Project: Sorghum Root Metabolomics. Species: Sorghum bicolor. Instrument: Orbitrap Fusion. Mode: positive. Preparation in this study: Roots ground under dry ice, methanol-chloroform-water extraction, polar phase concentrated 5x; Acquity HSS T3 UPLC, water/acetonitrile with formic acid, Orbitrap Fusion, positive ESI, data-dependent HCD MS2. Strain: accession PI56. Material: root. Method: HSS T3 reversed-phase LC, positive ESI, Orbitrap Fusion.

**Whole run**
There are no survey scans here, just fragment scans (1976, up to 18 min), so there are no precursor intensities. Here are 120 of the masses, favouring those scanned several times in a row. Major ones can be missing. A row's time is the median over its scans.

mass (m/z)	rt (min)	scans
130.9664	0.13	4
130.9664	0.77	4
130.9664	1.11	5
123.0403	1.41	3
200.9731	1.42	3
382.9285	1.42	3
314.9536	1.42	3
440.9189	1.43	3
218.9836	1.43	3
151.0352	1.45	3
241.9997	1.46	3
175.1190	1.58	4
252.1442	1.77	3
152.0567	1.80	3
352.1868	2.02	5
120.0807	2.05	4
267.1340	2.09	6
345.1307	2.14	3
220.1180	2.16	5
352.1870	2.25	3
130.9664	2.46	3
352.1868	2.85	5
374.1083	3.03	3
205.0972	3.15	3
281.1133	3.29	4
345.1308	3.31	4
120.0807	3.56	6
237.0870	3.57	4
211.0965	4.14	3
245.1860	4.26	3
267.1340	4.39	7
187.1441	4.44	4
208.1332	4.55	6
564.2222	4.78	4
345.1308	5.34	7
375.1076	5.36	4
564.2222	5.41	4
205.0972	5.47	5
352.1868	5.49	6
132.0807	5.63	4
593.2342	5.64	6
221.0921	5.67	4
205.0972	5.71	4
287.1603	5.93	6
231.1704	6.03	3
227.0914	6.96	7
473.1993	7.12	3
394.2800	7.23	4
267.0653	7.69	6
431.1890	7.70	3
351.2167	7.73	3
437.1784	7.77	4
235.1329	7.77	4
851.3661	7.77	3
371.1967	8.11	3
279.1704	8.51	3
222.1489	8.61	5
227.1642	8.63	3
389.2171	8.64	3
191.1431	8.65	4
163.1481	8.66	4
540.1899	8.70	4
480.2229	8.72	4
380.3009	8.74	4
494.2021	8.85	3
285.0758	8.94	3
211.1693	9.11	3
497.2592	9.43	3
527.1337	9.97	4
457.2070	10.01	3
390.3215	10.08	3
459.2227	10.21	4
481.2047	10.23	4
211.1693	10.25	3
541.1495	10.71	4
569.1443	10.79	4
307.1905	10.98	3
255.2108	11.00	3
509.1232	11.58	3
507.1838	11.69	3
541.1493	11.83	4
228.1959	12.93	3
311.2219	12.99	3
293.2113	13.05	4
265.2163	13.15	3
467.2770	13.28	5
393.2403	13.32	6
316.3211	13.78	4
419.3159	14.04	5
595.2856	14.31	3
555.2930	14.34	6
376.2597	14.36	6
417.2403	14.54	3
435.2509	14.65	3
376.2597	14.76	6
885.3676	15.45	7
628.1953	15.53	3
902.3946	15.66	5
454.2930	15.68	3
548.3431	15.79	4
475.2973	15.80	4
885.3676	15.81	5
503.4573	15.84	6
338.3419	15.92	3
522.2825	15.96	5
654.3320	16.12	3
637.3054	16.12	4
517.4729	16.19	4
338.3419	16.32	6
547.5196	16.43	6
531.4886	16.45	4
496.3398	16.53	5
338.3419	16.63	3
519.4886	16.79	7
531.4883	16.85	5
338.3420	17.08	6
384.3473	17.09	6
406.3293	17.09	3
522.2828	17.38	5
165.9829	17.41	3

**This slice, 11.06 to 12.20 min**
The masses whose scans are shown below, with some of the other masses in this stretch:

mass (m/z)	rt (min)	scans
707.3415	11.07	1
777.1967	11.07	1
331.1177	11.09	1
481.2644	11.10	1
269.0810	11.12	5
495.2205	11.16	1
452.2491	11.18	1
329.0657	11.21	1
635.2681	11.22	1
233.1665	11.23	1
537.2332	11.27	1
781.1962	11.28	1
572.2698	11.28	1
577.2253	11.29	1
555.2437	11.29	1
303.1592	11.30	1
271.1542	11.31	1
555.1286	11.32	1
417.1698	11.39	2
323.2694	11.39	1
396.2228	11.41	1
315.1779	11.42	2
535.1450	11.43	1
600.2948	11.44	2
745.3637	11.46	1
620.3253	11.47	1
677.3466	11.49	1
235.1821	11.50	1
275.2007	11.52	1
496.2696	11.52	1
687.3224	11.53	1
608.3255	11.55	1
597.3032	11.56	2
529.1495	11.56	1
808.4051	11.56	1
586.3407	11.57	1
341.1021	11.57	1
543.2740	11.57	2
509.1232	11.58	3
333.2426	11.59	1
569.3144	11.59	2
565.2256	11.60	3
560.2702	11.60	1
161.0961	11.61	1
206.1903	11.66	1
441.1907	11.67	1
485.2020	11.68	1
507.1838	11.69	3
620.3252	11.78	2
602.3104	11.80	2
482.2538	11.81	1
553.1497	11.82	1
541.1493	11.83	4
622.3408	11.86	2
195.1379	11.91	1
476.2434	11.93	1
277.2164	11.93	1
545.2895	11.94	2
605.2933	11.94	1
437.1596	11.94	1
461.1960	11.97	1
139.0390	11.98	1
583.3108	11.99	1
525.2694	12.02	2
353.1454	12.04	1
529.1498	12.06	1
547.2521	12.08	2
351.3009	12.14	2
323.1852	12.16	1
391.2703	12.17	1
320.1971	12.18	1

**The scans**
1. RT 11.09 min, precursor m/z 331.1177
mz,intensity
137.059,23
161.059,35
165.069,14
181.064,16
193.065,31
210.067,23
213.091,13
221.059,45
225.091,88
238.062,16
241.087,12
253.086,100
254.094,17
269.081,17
C18H19O6+; most likely C18H18O6 as [M+H]+. No structure assigned.
Candidates for C18H18O6 [M+H]+, with the chance of each:
  Ficusal, COc1cc(C2Oc3c(OC)cc(C=O)cc3C2CO)ccc1O, p=34%
  COc1cc(O)cc(C2Oc3c(OC)cc(C=O)cc3C2CO)c1, p=5%
  3,4-bis(4-hydroxy-3-methoxyphenyl)oxolan-2-one, COc1cc(C2COC(=O)C2c2ccc(O)c(OC)c2)ccc1O, p=5%
  none of these, p=56%
Peak formulas, by exact mass:
  137.059 C8H9O2+
  161.059 C10H9O2+
  165.069 C13H9+
  181.064 C13H9O+
  193.065 C14H9O+
  210.067 C14H10O2+•
  213.091 C14H13O2+
  221.059 C15H9O2+
  225.091 C15H13O2+
  238.062 C15H10O3+•
  253.086 C16H13O3+ (C2H6O3 lost)
  254.094 C16H14O3+•
  269.081 C16H13O4+ (C2H6O2 lost)

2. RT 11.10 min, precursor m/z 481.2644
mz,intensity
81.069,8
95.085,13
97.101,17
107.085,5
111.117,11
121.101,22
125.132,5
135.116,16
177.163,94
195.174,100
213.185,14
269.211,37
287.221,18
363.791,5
C22H41O11+; most likely C22H40O11 as [M+H]+. No structure assigned. Likely class: Fatty Acyls.
Peak formulas, by exact mass:
  81.069 C6H9+
  95.085 C7H11+
  97.101 C7H13+
  107.085 C8H11+
  111.117 C8H15+
  121.101 C9H13+
  125.132 C9H17+
  135.116 C10H15+
  177.163 C13H21+
  195.174 C13H23O+
  213.185 C13H25O2+
  287.221 C16H31O4+

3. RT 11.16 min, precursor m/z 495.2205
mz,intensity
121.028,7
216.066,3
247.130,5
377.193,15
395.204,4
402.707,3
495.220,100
C23H36NaO10+; most likely C23H36O10 as [M+Na]+. No structure assigned.
Peak formulas, by exact mass:
  121.028 C7H5O2+
  247.130 C13H20NaO3+
  377.193 C19H30NaO6+
  395.204 C19H32NaO7+
  495.220 precursor

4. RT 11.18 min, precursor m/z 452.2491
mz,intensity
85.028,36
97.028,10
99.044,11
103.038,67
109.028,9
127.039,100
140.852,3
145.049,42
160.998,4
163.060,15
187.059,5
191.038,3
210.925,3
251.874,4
C20H38NO10+; most likely C20H34O10 as [M+NH4]+. No structure assigned. Likely class: Saccharolipids.
Candidates for C20H34O10 [M+NH4]+, with the chance of each:
  C=CC(CCCCC)OC1OC(COC(=O)CC(C)(O)CC(=O)O)C(O)C(O)C1O (in silico), p=16%
  none of these, p=84%
Peak formulas, by exact mass:
  85.028 C4H5O2+
  97.028 C5H5O2+
  99.044 C5H7O2+
  103.038 C4H7O3+
  109.028 C6H5O2+
  127.039 C6H7O3+
  145.049 C6H9O4+
  163.060 C6H11O5+
  187.059 C8H11O5+

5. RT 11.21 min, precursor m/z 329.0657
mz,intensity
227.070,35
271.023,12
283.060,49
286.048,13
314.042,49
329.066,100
Composition C17H13O7+; not identified further.
Peak formulas, by exact mass:
  227.070 C14H11O3+
  314.042 C16H10O7+•
  329.066 precursor

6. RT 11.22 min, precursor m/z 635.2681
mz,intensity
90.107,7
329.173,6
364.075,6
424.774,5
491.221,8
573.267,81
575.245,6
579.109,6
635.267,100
Composition C30H44NaO13+; not identified further. This scan alone may not settle the call.

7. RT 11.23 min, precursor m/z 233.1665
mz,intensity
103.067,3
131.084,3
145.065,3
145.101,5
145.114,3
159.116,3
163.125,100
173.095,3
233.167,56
Tentative composition C12H26O2P+. This scan alone may not settle the call.

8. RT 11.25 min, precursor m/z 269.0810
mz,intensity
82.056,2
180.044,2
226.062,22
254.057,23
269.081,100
C16H13O4+; most likely C16H12O4 as [M+H]+. No structure assigned. Likely class: Flavonoids.
Candidates for C16H12O4 [M+H]+, with the chance of each:
  Trigraecum, COc1cc2c(=O)cc(-c3ccccc3)oc2cc1O, p=35%
  Tectochrysin, COc1cc(O)c2c(=O)cc(-c3ccccc3)oc2c1, p=5%
  2-(4-hydroxyphenyl)-8-methoxychromen-4-one, COc1cccc2c(=O)cc(-c3ccc(O)cc3)oc12, p=4%
  none of these, p=56%
Peak formulas, by exact mass:
  226.062 C14H10O3+•
  254.057 C15H10O4+•
  269.081 precursor

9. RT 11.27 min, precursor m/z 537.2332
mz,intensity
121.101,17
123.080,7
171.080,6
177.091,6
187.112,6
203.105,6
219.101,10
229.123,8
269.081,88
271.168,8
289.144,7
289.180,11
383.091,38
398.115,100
Tentative composition C27H37O11+. This scan alone may not settle the call. Some main peaks are unassigned, so the spectrum may be mixed.

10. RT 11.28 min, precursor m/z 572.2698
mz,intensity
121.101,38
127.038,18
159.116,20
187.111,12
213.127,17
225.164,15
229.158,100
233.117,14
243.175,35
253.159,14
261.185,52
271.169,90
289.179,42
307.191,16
C27H42NO12+; most likely C27H38O12 as [M+NH4]+. No structure assigned.
Peak formulas, by exact mass:
  121.101 C9H13+
  127.038 C6H7O3+
  159.116 C12H15+
  187.111 C13H15O+
  213.127 C15H17O+
  225.164 C17H21+
  229.158 C16H21O+
  233.117 C14H17O3+
  253.159 C18H21O+
  261.185 C17H25O2+
  271.169 C18H23O2+
  289.179 C18H25O3+

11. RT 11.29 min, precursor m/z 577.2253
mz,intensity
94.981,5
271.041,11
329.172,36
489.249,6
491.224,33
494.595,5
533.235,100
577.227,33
Comes out with scan 10, and the two masses fit one molecule, C27H38O12, as [M+NH4]+ there and [M+Na]+ here. That would make the ion C27H38NaO12+.
Peak formulas, by exact mass:
  271.041 C9H12NaO8+
  329.172 C18H26NaO4+
  491.224 C24H36NaO9+ (C3H2O3 lost)
  533.235 C26H38NaO10+ (CO2 lost)
  577.227 precursor

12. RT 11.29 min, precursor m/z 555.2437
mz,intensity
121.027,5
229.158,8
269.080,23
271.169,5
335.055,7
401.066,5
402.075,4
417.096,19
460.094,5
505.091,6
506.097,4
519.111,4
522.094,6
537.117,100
Composition C27H39O12+; not identified further. This ion alone may not settle the call. Some main peaks are unassigned, so the spectrum may be mixed.

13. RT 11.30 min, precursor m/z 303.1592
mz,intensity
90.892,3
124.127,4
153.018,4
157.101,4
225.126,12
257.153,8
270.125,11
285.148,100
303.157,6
C18H23O4+; most likely C18H22O4 as [M+H]+. No structure assigned.
Candidates for C18H22O4 [M+H]+, with the chance of each:
  CC1(C)CCCC2(C)c3cc(O)c(C(=O)O)cc3C(=O)CC12 (in silico), p=5%
  Compound3 from S.guyanensis, CC1(C)C(=O)CCC2(C)c3cc(O)c(C(=O)O)cc3CCC12, p=5%
  CC1=C2C=C3CCC4C(C)(C)OC(=O)C4(C)C3CC2OC1=O, p=4%
  CC1=CC2c3c(cc(C)c(C(=O)O)c3O)OC(C)(C)C2CC1, p=3%
  none of these, p=83%
Peak formulas, by exact mass:
  153.018 C7H5O4+
  157.101 C12H13+
  225.126 C16H17O+ (C2H6O3 lost)
  257.153 C17H21O2+ (CH2O2 lost)
  270.125 C17H18O3+•
  285.148 C18H21O3+ (H2O lost)
  303.157 precursor

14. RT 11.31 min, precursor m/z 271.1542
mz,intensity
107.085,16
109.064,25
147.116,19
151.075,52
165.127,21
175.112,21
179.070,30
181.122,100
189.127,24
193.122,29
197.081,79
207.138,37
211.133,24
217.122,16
C14H23O5+; most likely C14H22O5 as [M+H]+. No structure assigned.
Peak formulas, by exact mass:
  107.085 C8H11+
  109.064 C7H9O+
  147.116 C11H15+
  151.075 C9H11O2+
  165.127 C11H17O+
  175.112 C12H15O+
  181.122 C11H17O2+ (C3H6O3 lost)
  189.127 C13H17O+
  193.122 C12H17O2+ (C2H6O3 lost)
  197.081 C10H13O4+ (C4H10O lost)
  207.138 C13H19O2+ (CH2O2 + H2O lost)
  211.133 C12H19O3+ (C2H4O2 lost)
  217.122 C14H17O2+ (3 H2O lost)

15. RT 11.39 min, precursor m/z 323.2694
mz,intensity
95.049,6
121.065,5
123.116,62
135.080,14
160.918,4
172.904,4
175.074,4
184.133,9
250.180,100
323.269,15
C19H35N2O2+; most likely C19H34N2O2 as [M+H]+. No structure assigned.
Candidates for C19H34N2O2 [M+H]+, with the chance of each:
  CCC(C)Cc1c(C)c(O)n(C2CC(C)(C)NC(C)(C)C2)c1O, p=26%
  CCCCCCC1CC(=O)N(C2CC(C)(C)NC(C)(C)C2)C1=O (in silico), p=13%
  CCC(C)C1C(=O)N(C2CC(C)(C)NC(C)(C)C2)C(=O)C1(C)C, p=4%
  none of these, p=57%
Peak formulas, by exact mass:
  95.049 C6H7O+
  121.065 C8H9O+
  123.116 C9H15+
  135.080 C9H11O+
  175.074 C11H11O2+
  184.133 C10H18NO2+
  250.180 C15H24NO2+ (C4H11N lost)
  323.269 precursor

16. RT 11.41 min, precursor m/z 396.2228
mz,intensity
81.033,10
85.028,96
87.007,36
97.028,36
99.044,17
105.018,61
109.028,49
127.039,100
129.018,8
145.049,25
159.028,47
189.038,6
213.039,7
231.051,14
C17H34NO9+; most likely C17H30O9 as [M+NH4]+. No structure assigned. Likely class: Fatty Acyls.
Candidates for C17H30O9 [M+NH4]+, with the chance of each:
  CCCCCCCCOC1OC(COC(=O)CC(=O)O)C(O)C(O)C1O (in silico), p=17%
  none of these, p=83%
Peak formulas, by exact mass:
  81.033 C5H5O+
  85.028 C4H5O2+
  87.007 C3H3O3+
  97.028 C5H5O2+
  99.044 C5H7O2+
  105.018 C3H5O4+
  109.028 C6H5O2+
  127.039 C6H7O3+
  129.018 C5H5O4+
  145.049 C6H9O4+
  159.028 C6H7O5+
  189.038 C7H9O6+
  213.039 C9H9O6+

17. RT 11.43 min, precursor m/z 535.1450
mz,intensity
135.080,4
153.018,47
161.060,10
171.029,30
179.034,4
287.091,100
Composition C25H27O13+; not identified further. Likely class: Flavonoids.
Peak formulas, by exact mass:
  153.018 C7H5O4+
  161.060 C10H9O2+
  171.029 C7H7O5+
  287.091 C16H15O5+

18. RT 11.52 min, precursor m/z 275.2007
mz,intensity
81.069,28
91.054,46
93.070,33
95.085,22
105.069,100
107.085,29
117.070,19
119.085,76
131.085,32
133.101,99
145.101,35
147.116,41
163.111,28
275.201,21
Composition C18H27O2+; not identified further. Likely class: Fatty Acyls.
Peak formulas, by exact mass:
  81.069 C6H9+
  91.054 C7H7+
  93.070 C7H9+
  95.085 C7H11+
  105.069 C8H9+
  107.085 C8H11+
  117.070 C9H9+
  119.085 C9H11+
  131.085 C10H11+
  133.101 C10H13+
  145.101 C11H13+
  147.116 C11H15+
  163.111 C11H15O+
  275.201 precursor

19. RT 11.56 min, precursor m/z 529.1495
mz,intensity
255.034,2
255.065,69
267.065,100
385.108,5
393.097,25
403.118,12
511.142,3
C30H25O9+; most likely C30H24O9 as [M+H]+. No structure assigned.
Candidates for C30H24O9 [M+H]+, with the chance of each:
  Mahuannin D, Oc1ccc(C2Oc3c(c(O)cc4c3C3CC(c5ccc(O)cc5)(Oc5cc(O)cc(O)c53)O4)CC2O)cc1, p=26%
  Oc1ccc(C2Oc3c(cc(O)c4c3C3CC(c5ccc(O)cc5)(Oc5cc(O)cc(O)c53)O4)CC2O)cc1 (in silico), p=6%
  none of these, p=68%
Peak formulas, by exact mass:
  255.065 C15H11O4+
  267.065 C16H11O4+

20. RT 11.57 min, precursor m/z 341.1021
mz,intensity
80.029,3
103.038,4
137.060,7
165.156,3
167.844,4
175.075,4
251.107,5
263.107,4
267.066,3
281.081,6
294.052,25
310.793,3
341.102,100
C19H17O6+; most likely C19H16O6 as [M+H]+. No structure assigned.

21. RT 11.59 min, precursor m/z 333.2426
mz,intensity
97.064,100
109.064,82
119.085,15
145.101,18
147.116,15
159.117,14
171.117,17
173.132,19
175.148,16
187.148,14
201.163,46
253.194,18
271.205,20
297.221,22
Composition C21H33O3+; not identified further. Likely class: Steroids and steroid derivatives.
Peak formulas, by exact mass:
  97.064 C6H9O+
  109.064 C7H9O+
  119.085 C9H11+
  145.101 C11H13+
  147.116 C11H15+
  159.117 C12H15+
  171.117 C13H15+
  173.132 C13H17+
  175.148 C13H19+
  187.148 C14H19+
  201.163 C15H21+
  253.194 C19H25+
  271.205 C19H27O+ (C2H6O2 lost)
  297.221 C21H29O+ (2 H2O lost)

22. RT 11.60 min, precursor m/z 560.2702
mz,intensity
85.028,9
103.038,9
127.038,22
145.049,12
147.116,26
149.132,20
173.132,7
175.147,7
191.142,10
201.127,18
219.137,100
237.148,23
C26H42NO12+; most likely C26H38O12 as [M+NH4]+. No structure assigned.
Peak formulas, by exact mass:
  85.028 C4H5O2+
  103.038 C4H7O3+
  127.038 C6H7O3+
  145.049 C6H9O4+
  147.116 C11H15+
  149.132 C11H17+
  173.132 C13H17+
  175.147 C13H19+
  191.142 C13H19O+
  201.127 C14H17O+
  219.137 C14H19O2+
  237.148 C14H21O3+

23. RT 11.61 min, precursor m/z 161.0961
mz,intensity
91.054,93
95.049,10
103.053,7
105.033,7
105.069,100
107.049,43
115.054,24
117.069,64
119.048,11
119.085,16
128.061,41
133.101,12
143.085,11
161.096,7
Composition C11H13O+; not identified further.
Peak formulas, by exact mass:
  91.054 C7H7+ (C4H6O lost)
  95.049 C6H7O+ (C5H6 lost)
  103.053 C8H7+ (C3H6O lost)
  105.033 C7H5O+ (C4H8 lost)
  105.069 C8H9+ (C3H4O lost)
  107.049 C7H7O+ (C4H6 lost)
  115.054 C9H7+ (C2H6O lost)
  117.069 C9H9+ (C2H4O lost)
  119.048 C8H7O+ (C3H6 lost)
  119.085 C9H11+ (C2H2O lost)
  128.061 C10H8+•
  133.101 C10H13+ (CO lost)
  143.085 C11H11+ (H2O lost)
  161.096 precursor

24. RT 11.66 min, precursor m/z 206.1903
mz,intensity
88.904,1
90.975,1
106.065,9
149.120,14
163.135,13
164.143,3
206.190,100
C14H24N+; most likely C14H23N as [M+H]+. No structure assigned.
Peak formulas, by exact mass:
  106.065 C7H8N+
  149.120 C10H15N+•
  163.135 C11H17N+•
  164.143 C11H18N+ (C3H6 lost)
  206.190 precursor

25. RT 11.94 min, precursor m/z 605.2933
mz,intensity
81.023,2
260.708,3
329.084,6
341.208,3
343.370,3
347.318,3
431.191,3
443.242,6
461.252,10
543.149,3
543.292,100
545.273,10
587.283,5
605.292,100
C30H46NaO11+; most likely C30H46O11 as [M+Na]+. No structure assigned.
Peak formulas, by exact mass:
  329.084 C12H18NaO9+
  443.242 C26H35O6+
  461.252 C26H37O7+
  543.292 C29H44NaO8+ (CH2O3 lost)
  545.273 C30H41O9+
  605.292 precursor

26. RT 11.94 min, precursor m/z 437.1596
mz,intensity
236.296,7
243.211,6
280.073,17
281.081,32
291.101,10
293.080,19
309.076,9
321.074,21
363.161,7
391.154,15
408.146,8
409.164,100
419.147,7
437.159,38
Tentative composition C25H25O7+.
Peak formulas, by exact mass:
  280.073 C17H12O4+•
  281.081 C17H13O4+
  291.101 C19H15O3+
  293.080 C18H13O4+
  321.074 C19H13O5+
  409.164 C24H25O6+ (CO lost)
  419.147 C25H23O6+ (H2O lost)
  437.159 precursor

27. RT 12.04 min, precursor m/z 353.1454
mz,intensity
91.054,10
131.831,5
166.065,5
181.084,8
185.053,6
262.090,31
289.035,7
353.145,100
Composition C25H22P+; not identified further.

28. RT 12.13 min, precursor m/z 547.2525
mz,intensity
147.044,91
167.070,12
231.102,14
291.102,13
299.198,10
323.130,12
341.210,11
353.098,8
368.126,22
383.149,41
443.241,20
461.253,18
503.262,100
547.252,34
C27H40NaO10+; most likely C27H40O10 as [M+Na]+. No structure assigned.
Peak formulas, by exact mass:
  147.044 C9H7O2+
  167.070 C9H11O3+
  231.102 C14H15O3+
  299.198 C18H28NaO2+
  323.130 C11H24NaO9+
  341.210 C22H29O3+
  443.241 C26H35O6+
  461.253 C26H37O7+ (CH3NaO3 lost)
  547.252 precursor

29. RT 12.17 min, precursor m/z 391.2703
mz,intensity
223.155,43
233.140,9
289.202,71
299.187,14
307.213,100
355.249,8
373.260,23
C21H35N4O3+; most likely C21H34N4O3 as [M+H]+. No structure assigned.
Candidates for C21H34N4O3 [M+H]+, with the chance of each:
  CCCCC(=O)Nc1cc(NC(=O)CCCC)c(NC(=O)CCCC)cc1N (in silico), p=13%
  CC(C)(C)C(=O)Nc1cc(NC(=O)C(C)(C)C)c(NC(=O)C(C)(C)C)cc1N (in silico), p=5%
  none of these, p=82%
Peak formulas, by exact mass:
  223.155 C11H19N4O+
  299.187 C19H25NO2+•
  355.249 C21H31N4O+ (2 H2O lost)
  373.260 C21H33N4O2+ (H2O lost)

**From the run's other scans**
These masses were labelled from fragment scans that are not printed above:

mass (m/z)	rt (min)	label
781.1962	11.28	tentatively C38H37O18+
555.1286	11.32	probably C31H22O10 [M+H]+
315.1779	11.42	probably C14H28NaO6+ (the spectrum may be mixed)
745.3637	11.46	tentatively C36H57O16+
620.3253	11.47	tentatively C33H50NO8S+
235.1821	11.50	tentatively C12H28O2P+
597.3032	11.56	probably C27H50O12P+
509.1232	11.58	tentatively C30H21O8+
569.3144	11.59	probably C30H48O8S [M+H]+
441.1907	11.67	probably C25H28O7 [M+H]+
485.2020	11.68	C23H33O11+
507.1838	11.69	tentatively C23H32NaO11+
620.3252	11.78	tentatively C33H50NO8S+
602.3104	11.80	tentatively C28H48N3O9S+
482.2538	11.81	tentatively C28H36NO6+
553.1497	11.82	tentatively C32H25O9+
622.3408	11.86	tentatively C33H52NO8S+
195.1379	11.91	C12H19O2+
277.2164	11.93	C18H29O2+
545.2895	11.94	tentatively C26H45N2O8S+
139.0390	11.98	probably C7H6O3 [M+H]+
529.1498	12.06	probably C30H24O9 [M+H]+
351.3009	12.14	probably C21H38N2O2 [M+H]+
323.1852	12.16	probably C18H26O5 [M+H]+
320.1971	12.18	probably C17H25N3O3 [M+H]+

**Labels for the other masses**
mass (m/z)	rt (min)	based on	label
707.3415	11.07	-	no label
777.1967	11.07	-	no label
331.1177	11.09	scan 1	probably C18H18O6 [M+H]+
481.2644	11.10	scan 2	probably C22H40O11 [M+H]+
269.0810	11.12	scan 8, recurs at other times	probably C16H12O4 [M+H]+ (perhaps background, or a peak's tail)
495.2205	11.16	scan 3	probably C23H36O10 [M+Na]+
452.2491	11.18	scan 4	probably C20H34O10 [M+NH4]+
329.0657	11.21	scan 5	C17H13O7+
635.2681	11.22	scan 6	probably C30H44NaO13+
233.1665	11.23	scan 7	tentatively C12H26O2P+
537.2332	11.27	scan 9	tentatively C27H37O11+ (the spectrum may be mixed)
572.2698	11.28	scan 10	probably C27H38O12 [M+NH4]+
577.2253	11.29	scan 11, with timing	probably [M+Na]+ of the molecule that gives 572.2698 (C27H38O12)
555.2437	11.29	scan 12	probably C27H39O12+ (the spectrum may be mixed)
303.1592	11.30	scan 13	probably C18H22O4 [M+H]+
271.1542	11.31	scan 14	probably C14H22O5 [M+H]+
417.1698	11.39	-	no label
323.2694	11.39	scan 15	probably C19H34N2O2 [M+H]+
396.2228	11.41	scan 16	probably C17H30O9 [M+NH4]+
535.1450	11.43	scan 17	C25H27O13+
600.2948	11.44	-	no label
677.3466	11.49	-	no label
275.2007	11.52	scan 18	C18H27O2+
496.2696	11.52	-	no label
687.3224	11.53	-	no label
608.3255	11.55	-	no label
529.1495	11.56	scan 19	probably C30H24O9 [M+H]+
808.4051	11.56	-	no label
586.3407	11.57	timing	probably [M+NH4]+ of the molecule that gives 569.3144 (C30H48O8S)
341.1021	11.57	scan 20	probably C19H16O6 [M+H]+
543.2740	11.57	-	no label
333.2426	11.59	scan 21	C21H33O3+
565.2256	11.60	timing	probably [M+Na]+ of the molecule that gives 560.2702 (C26H38O12)
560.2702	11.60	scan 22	probably C26H38O12 [M+NH4]+
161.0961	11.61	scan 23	C11H13O+
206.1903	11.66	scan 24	probably C14H23N [M+H]+
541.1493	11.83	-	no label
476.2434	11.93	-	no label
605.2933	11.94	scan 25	probably C30H46O11 [M+Na]+
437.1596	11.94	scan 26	tentatively C25H25O7+
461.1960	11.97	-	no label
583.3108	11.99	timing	probably [M+H]+ of the molecule that gives 605.2933 (C30H46O11)
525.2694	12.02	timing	probably [M+H]+ of the molecule that gives 547.2521 (C27H40O10)
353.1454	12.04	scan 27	probably C25H22P+
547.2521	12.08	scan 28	probably C27H40O10 [M+Na]+
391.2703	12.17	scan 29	probably C21H34N4O3 [M+H]+

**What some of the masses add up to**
- At 11.28 min, 2 masses probably come from one molecule, C27H38O12: 572.2698 [M+NH4]+ and 577.2253 [M+Na]+.
- At 11.59 min, 2 masses probably come from one molecule, C30H48O8S: 569.3144 [M+H]+ and 586.3407 [M+NH4]+.
- At 11.60 min, 2 masses probably come from one molecule, C26H38O12: 560.2702 [M+NH4]+ and 565.2256 [M+Na]+.
- At 11.94 min, 2 masses probably come from one molecule, C30H46O11: 605.2933 [M+Na]+ and 583.3108 [M+H]+.
- At 12.08 min, 2 masses probably come from one molecule, C27H40O10: 547.2521 [M+Na]+ and 525.2694 [M+H]+.